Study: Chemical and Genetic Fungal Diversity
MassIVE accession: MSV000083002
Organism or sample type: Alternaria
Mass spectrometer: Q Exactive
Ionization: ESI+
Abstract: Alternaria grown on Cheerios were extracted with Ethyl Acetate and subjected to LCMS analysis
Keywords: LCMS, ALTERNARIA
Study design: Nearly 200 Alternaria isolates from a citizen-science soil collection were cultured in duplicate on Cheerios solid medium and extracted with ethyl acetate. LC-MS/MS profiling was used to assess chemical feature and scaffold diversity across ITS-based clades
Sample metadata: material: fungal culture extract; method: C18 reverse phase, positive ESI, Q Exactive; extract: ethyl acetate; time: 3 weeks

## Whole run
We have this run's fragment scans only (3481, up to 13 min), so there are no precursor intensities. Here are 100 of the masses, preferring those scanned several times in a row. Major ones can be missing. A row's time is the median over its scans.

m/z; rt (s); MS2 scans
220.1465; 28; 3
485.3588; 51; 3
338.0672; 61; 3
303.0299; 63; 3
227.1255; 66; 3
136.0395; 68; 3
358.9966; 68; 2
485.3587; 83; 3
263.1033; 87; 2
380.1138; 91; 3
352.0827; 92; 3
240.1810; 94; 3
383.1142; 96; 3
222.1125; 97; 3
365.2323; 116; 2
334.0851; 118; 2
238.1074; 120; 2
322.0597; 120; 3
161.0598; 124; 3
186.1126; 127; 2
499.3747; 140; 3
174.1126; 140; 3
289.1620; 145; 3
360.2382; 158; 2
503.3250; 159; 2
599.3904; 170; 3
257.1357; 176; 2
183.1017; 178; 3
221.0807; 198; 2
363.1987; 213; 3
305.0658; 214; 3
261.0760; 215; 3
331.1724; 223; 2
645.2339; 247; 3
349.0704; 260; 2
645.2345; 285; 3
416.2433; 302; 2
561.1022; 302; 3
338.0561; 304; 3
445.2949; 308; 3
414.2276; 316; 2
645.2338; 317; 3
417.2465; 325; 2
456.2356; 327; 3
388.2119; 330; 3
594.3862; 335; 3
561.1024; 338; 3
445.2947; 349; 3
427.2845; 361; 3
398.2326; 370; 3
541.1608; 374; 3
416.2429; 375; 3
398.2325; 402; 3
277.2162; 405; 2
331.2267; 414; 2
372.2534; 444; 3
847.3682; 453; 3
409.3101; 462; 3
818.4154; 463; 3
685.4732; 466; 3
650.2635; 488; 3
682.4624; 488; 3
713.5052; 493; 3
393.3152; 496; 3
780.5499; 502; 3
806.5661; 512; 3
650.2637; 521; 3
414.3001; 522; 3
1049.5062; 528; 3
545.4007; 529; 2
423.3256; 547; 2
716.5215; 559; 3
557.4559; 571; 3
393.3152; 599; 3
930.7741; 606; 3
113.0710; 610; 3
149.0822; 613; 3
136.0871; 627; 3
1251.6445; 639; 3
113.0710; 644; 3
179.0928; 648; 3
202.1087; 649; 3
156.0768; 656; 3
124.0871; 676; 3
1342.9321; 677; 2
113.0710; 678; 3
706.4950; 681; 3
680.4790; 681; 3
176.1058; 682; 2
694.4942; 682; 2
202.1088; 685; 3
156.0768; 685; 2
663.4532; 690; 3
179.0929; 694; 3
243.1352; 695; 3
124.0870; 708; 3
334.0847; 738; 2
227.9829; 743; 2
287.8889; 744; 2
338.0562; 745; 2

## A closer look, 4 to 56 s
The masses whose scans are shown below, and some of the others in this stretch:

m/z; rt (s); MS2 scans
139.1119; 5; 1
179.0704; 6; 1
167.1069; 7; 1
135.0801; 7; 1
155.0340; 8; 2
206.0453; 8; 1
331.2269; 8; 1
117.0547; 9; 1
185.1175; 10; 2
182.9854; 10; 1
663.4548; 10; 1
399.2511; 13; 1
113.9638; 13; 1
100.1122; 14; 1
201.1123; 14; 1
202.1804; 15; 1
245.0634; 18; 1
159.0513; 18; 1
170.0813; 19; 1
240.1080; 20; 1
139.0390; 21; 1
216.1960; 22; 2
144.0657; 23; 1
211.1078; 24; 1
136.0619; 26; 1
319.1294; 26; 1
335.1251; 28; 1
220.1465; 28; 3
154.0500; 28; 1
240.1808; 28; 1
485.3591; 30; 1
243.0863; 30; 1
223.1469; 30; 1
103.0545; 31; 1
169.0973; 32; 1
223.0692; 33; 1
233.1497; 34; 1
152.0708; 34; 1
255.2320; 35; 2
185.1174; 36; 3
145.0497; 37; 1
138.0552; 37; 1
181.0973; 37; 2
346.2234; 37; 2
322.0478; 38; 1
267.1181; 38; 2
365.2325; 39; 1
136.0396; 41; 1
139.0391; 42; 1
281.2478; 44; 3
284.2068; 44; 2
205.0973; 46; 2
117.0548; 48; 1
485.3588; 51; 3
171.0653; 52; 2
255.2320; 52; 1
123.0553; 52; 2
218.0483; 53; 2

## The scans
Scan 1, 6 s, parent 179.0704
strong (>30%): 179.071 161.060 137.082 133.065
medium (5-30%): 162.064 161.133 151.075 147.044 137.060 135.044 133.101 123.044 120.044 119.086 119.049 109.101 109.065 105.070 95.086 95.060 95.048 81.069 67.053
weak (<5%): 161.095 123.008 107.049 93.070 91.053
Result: Ion C10H11O3+, likely [M+H]+ of C10H10O3; structure open. Estimated probability 0.85.
Peak formulas, by exact mass: 67.053 = C5H7+; 81.069 = C6H9+; 93.070 = C7H9+; 95.048 = C6H7O+; 95.086 = C7H11+; 105.070 = C8H9+; 107.049 = C7H7O+; 109.065 = C7H9O+; 119.049 = C8H7O+; 123.044 = C7H7O2+; 133.065 = C9H9O+; 135.044 = C8H7O2+; 137.060 = C8H9O2+; 147.044 = C9H7O2+; 151.075 = C9H11O2+; 161.060 = C10H9O2+; 179.071 = C10H11O3+ (precursor)

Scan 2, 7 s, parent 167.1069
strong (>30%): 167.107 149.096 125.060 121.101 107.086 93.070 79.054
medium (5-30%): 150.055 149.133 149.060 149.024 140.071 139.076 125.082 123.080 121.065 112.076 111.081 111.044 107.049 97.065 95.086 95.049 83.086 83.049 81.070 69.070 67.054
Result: Neutral losses: H2O to 149.096, C3H6 to 125.060, CH2O2 to 121.101, C2H4O2 to 107.086. Fragments with one fitting formula: 149.096 C10H13O+, 139.076 C8H11O2+, 125.060 C7H9O2+, 123.080 C8H11O+, 121.101 C9H13+, 121.065 C8H9O+, 112.076 C6H10NO+, 111.081 C7H11O+, 111.044 C6H7O2+, 107.086 C8H11+, 107.049 C7H7O+, 97.065 C6H9O+, 95.086 C7H11+, 95.049 C6H7O+, 93.070 C7H9+, 83.086 C6H11+, 83.049 C5H7O+, 81.070 C6H9+, 79.054 C6H7+, 69.070 C5H9+, 67.054 C5H7+. Formula: undetermined. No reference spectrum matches.

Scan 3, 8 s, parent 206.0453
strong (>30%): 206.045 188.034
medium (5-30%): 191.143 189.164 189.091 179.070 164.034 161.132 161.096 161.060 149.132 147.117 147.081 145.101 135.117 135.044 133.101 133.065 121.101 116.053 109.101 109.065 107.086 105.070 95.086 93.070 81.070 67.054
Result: Best ion formula, uncertain: C10H8NO4+. This scan alone may not settle the call. Estimated probability 0.78.
Peak formulas, by exact mass: 135.044 = C8H7O2+; 164.034 = C8H6NO3+; 188.034 = C10H6NO3+; 206.045 = C10H8NO4+ (precursor)

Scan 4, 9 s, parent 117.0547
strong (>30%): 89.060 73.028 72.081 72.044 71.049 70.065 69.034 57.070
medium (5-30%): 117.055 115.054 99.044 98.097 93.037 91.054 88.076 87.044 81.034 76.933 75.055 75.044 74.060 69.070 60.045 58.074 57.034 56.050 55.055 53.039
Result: Neutral losses: H2O to 99.044, CO to 89.060, C2H2O to 75.044, CH2O2 to 71.049. Fragments with one fitting formula: 99.044 C5H7O2+, 89.060 C4H9O2+, 87.044 C4H7O2+, 75.055 C2H7N2O+, 75.044 C3H7O2+, 73.028 C3H5O2+, 72.044 C3H6NO+, 71.049 C4H7O+, 69.070 C5H9+, 69.034 C4H5O+, 60.045 C2H6NO+, 57.070 C4H9+, 57.034 C3H5O+, 56.050 C3H6N+, 55.055 C4H7+, 53.039 C4H5+. Formula: undetermined. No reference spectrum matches.

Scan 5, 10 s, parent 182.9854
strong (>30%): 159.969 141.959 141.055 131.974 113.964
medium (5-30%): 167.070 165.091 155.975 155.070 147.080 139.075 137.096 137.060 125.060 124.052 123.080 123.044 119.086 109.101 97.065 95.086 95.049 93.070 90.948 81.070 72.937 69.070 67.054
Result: Reads as iron adduct ion (FeC5H7N2O2+). Estimated probability 0.80.

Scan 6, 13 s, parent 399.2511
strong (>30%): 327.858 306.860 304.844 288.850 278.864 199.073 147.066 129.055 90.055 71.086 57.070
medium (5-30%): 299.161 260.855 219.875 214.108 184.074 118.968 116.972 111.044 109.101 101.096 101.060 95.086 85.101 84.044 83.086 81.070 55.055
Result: Fragments with one fitting formula: 147.066 C6H11O4+, 129.055 C6H9O3+, 111.044 C6H7O2+, 109.101 C8H13+, 101.096 C6H13O+, 101.060 C5H9O2+, 95.086 C7H11+, 90.055 C3H8NO2+, 85.101 C6H13+, 84.044 C4H6NO+, 83.086 C6H11+, 81.070 C6H9+, 71.086 C5H11+, 57.070 C4H9+, 55.055 C4H7+. Formula: undetermined. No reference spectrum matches.

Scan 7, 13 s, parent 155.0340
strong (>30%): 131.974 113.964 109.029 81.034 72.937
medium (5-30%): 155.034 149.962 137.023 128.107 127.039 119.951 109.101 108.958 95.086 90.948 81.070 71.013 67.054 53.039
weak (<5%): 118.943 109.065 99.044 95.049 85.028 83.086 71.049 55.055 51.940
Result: Ion C7H7O4+, likely [M+H]+ of C7H6O4; structure open. Some main peaks are unassigned, so the spectrum may be mixed.

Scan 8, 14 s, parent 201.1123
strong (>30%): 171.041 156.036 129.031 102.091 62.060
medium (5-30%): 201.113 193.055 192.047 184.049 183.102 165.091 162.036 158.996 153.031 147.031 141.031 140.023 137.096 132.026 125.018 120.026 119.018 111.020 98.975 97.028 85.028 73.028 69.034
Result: Composition C10H17O4+; not identified further. This scan alone may not settle the call. Some main peaks are unassigned, so the spectrum may be mixed.

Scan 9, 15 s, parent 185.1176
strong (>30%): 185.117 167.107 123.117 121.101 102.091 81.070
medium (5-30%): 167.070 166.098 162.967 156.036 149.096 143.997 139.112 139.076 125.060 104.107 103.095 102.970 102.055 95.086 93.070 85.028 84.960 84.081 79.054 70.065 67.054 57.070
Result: Ion C10H17O3+, likely [M+H]+ of C10H16O3; structure open. Estimated probability 0.89.
Peak formulas, by exact mass: 57.070 = C4H9+; 67.054 = C5H7+; 79.054 = C6H7+; 81.070 = C6H9+; 85.028 = C4H5O2+; 93.070 = C7H9+; 95.086 = C7H11+; 121.101 = C9H13+; 123.117 = C9H15+; 125.060 = C7H9O2+; 139.076 = C8H11O2+; 139.112 = C9H15O+; 149.096 = C10H13O+; 167.107 = C10H15O2+; 185.117 = C10H17O3+ (precursor)

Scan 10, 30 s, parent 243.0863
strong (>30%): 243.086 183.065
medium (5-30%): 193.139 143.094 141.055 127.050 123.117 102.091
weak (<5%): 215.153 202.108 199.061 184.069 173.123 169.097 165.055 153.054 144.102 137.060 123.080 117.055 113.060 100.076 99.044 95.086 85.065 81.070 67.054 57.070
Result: Ion C11H15O6+, likely [M+H]+ of C11H14O6; structure open. Estimated probability 0.75.
Peak formulas, by exact mass: 57.070 = C4H9+; 85.065 = C5H9O+; 141.055 = C7H9O3+; 183.065 = C9H11O4+; 243.086 = C11H15O6+ (precursor)

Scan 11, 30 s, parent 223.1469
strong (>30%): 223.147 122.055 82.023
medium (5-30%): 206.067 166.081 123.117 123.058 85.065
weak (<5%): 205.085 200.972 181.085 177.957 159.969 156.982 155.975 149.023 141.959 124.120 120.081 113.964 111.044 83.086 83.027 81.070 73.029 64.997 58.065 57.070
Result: Fragments with one fitting formula: 123.117 C9H15+. Formula: undetermined. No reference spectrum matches.

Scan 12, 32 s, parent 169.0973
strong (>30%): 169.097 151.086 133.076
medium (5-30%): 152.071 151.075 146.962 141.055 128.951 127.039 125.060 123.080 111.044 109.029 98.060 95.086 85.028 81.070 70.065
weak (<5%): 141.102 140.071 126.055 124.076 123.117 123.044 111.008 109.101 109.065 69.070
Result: Composition C8H13N2O2+; not identified further. Estimated probability 1.00.
Peak formulas, by exact mass: 69.070 = C5H9+; 70.065 = C4H8N+; 81.070 = C6H9+; 85.028 = C4H5O2+; 95.086 = C7H11+; 98.060 = C5H8NO+; 109.029 = C6H5O2+; 109.065 = C7H9O+; 111.044 = C6H7O2+; 123.044 = C7H7O2+; 124.076 = C7H10NO+; 125.060 = C7H9O2+; 126.055 = C6H8NO2+; 133.076 = C8H9N2+; 140.071 = C7H10NO2+; 141.102 = C7H13N2O+; 151.086 = C8H11N2O+; 152.071 = C8H10NO2+; 169.097 = C8H13N2O2+ (precursor)

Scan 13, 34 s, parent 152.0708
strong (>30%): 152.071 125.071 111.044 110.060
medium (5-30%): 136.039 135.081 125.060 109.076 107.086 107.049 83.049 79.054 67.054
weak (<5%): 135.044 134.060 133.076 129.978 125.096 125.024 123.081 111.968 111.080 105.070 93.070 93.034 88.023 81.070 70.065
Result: Composition C8H10NO2+; not identified further. Estimated probability 1.00.
Peak formulas, by exact mass: 67.054 = C5H7+; 79.054 = C6H7+; 81.070 = C6H9+; 83.049 = C5H7O+; 93.070 = C7H9+; 107.049 = C7H7O+; 110.060 = C6H8NO+; 111.044 = C6H7O2+; 125.060 = C7H9O2+; 136.039 = C7H6NO2+; 152.071 = C8H10NO2+ (precursor)

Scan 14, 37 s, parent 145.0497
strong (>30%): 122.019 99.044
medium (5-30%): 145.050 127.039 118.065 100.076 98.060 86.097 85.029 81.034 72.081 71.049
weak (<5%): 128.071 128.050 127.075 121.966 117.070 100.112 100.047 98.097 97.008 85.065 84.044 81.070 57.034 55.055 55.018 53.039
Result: Composition C6H9O4+; not identified further. Estimated probability 1.00.
Peak formulas, by exact mass: 71.049 = C4H7O+; 81.034 = C5H5O+; 85.029 = C4H5O2+; 99.044 = C5H7O2+; 127.039 = C6H7O3+; 145.050 = C6H9O4+ (precursor)

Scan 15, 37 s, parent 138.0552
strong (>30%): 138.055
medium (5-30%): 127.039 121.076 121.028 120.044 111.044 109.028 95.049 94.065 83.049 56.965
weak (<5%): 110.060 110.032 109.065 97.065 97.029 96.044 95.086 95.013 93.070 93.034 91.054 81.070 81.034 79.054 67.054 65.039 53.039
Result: Composition C7H8NO2+; not identified further. Estimated probability 1.00.
Peak formulas, by exact mass: 53.039 = C4H5+; 65.039 = C5H5+; 67.054 = C5H7+; 79.054 = C6H7+; 81.034 = C5H5O+; 83.049 = C5H7O+; 93.034 = C6H5O+; 94.065 = C6H8N+; 95.013 = C5H3O2+; 95.049 = C6H7O+; 96.044 = C5H6NO+; 97.029 = C5H5O2+; 109.028 = C6H5O2+; 110.060 = C6H8NO+; 111.044 = C6H7O2+; 120.044 = C7H6NO+; 121.028 = C7H5O2+; 138.055 = C7H8NO2+ (precursor)

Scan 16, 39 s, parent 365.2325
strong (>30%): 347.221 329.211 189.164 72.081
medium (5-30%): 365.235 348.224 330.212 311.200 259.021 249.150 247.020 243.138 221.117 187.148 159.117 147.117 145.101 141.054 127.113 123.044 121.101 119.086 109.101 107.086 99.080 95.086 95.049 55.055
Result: Ion C21H33O5+, likely [M+H]+ of C21H32O5; structure open. Estimated probability 0.90.
Peak formulas, by exact mass: 55.055 = C4H7+; 95.049 = C6H7O+; 95.086 = C7H11+; 99.080 = C6H11O+; 107.086 = C8H11+; 109.101 = C8H13+; 119.086 = C9H11+; 121.101 = C9H13+; 123.044 = C7H7O2+; 127.113 = C8H15O+; 141.054 = C7H9O3+; 145.101 = C11H13+; 147.117 = C11H15+; 159.117 = C12H15+; 187.148 = C14H19+; 189.164 = C14H21+; 221.117 = C13H17O3+; 311.200 = C21H27O2+; 329.211 = C21H29O3+; 347.221 = C21H31O4+; 365.235 = C21H33O5+ (precursor)

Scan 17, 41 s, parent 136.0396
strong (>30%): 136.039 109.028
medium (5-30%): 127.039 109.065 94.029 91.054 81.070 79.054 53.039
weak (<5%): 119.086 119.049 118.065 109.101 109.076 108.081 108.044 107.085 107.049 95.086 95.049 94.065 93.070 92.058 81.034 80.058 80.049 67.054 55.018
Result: Composition C7H6NO2+; not identified further. Estimated probability 0.98.
Peak formulas, by exact mass: 53.039 = C4H5+; 81.034 = C5H5O+; 94.029 = C5H4NO+; 108.044 = C6H6NO+; 109.028 = C6H5O2+; 136.039 = C7H6NO2+ (precursor)

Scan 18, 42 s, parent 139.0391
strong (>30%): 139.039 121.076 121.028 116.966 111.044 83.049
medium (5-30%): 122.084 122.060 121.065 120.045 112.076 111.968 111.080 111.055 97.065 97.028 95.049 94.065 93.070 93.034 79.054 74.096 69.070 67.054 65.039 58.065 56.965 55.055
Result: Composition C7H7O3+; not identified further. Estimated probability 0.99.
Peak formulas, by exact mass: 55.055 = C4H7+; 65.039 = C5H5+; 67.054 = C5H7+; 83.049 = C5H7O+; 93.034 = C6H5O+; 95.049 = C6H7O+; 97.028 = C5H5O2+; 111.044 = C6H7O2+; 121.028 = C7H5O2+; 139.039 = C7H7O3+ (precursor)

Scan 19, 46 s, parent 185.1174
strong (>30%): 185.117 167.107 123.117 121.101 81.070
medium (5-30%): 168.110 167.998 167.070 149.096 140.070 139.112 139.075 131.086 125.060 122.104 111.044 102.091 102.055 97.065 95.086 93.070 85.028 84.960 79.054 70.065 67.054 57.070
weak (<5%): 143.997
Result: Precursor ion composition C10H17O3+; no structure assigned.
Peak formulas, by exact mass: 57.070 = C4H9+; 67.054 = C5H7+; 79.054 = C6H7+; 81.070 = C6H9+; 85.028 = C4H5O2+; 93.070 = C7H9+; 95.086 = C7H11+; 97.065 = C6H9O+; 111.044 = C6H7O2+; 121.101 = C9H13+; 123.117 = C9H15+; 125.060 = C7H9O2+; 131.086 = C10H11+; 139.075 = C8H11O2+; 139.112 = C9H15O+; 149.096 = C10H13O+; 167.107 = C10H15O2+; 185.117 = C10H17O3+ (precursor)

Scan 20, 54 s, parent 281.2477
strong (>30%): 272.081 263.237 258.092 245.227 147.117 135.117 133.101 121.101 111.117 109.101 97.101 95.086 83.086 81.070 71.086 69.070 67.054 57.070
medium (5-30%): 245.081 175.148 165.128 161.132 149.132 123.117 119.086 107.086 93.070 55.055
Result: Composition C18H33O2+; not identified further. Estimated probability 1.00.
Peak formulas, by exact mass: 55.055 = C4H7+; 57.070 = C4H9+; 67.054 = C5H7+; 69.070 = C5H9+; 71.086 = C5H11+; 81.070 = C6H9+; 83.086 = C6H11+; 93.070 = C7H9+; 95.086 = C7H11+; 97.101 = C7H13+; 107.086 = C8H11+; 109.101 = C8H13+; 111.117 = C8H15+; 119.086 = C9H11+; 121.101 = C9H13+; 123.117 = C9H15+; 133.101 = C10H13+; 135.117 = C10H15+; 147.117 = C11H15+; 149.132 = C11H17+; 165.128 = C11H17O+; 245.227 = C18H29+; 263.237 = C18H31O+

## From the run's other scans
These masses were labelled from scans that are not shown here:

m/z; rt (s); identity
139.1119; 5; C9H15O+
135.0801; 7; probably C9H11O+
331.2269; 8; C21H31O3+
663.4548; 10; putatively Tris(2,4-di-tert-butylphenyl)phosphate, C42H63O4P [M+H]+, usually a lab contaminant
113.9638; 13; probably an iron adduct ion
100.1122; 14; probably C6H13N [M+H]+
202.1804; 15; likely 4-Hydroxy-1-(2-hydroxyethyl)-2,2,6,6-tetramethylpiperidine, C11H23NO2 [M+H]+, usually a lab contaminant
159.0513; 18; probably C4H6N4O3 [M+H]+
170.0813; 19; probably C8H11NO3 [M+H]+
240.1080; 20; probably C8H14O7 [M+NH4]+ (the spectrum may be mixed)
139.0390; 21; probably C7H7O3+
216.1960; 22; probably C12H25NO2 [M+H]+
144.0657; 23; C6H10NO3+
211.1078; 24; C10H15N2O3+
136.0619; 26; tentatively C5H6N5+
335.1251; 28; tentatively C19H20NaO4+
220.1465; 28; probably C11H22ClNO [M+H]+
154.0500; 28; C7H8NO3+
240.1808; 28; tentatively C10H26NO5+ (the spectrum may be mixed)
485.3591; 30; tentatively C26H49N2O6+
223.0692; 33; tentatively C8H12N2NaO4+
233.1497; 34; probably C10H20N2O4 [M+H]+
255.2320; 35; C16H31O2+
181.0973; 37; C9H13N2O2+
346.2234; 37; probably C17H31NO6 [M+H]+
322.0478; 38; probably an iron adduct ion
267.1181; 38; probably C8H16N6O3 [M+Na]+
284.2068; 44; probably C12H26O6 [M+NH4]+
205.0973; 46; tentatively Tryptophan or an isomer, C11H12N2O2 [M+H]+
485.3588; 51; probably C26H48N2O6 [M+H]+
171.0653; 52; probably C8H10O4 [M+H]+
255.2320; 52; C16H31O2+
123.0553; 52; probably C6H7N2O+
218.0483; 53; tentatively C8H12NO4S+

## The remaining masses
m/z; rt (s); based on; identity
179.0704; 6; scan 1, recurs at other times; probably C10H10O3 [M+H]+ (perhaps background, or a peak's tail)
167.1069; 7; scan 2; unknown
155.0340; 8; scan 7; probably C7H6O4 [M+H]+ (the spectrum may be mixed)
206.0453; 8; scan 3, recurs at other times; tentatively C10H8NO4+ (perhaps background, or a peak's tail)
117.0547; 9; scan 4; unknown
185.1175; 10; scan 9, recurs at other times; probably C10H16O3 [M+H]+ (perhaps background, or a peak's tail)
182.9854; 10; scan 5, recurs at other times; probably an iron adduct ion (perhaps background, or a peak's tail)
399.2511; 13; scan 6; unknown
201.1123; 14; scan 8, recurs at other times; probably C10H17O4+ (the spectrum may be mixed) (perhaps background, or a peak's tail)
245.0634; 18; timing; probably [M+Na]+ of the molecule that gives 240.1080 (C8H14O7)
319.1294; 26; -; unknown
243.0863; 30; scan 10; probably C11H14O6 [M+H]+
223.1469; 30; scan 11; unknown
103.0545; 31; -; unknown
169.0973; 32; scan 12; C8H13N2O2+
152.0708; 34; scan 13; C8H10NO2+
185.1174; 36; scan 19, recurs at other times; C10H17O3+ (perhaps background, or a peak's tail)
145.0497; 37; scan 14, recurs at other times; C6H9O4+ (perhaps background, or a peak's tail)
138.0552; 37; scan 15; C7H8NO2+
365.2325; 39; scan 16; probably C21H32O5 [M+H]+
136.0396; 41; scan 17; C7H6NO2+
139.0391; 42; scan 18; C7H7O3+
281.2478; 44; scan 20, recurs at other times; C18H33O2+ (perhaps background, or a peak's tail)
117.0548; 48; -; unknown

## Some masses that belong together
- At 20 s, 2 masses probably come from one molecule, C8H14O7: 240.1080 [M+NH4]+ and 245.0634 [M+Na]+.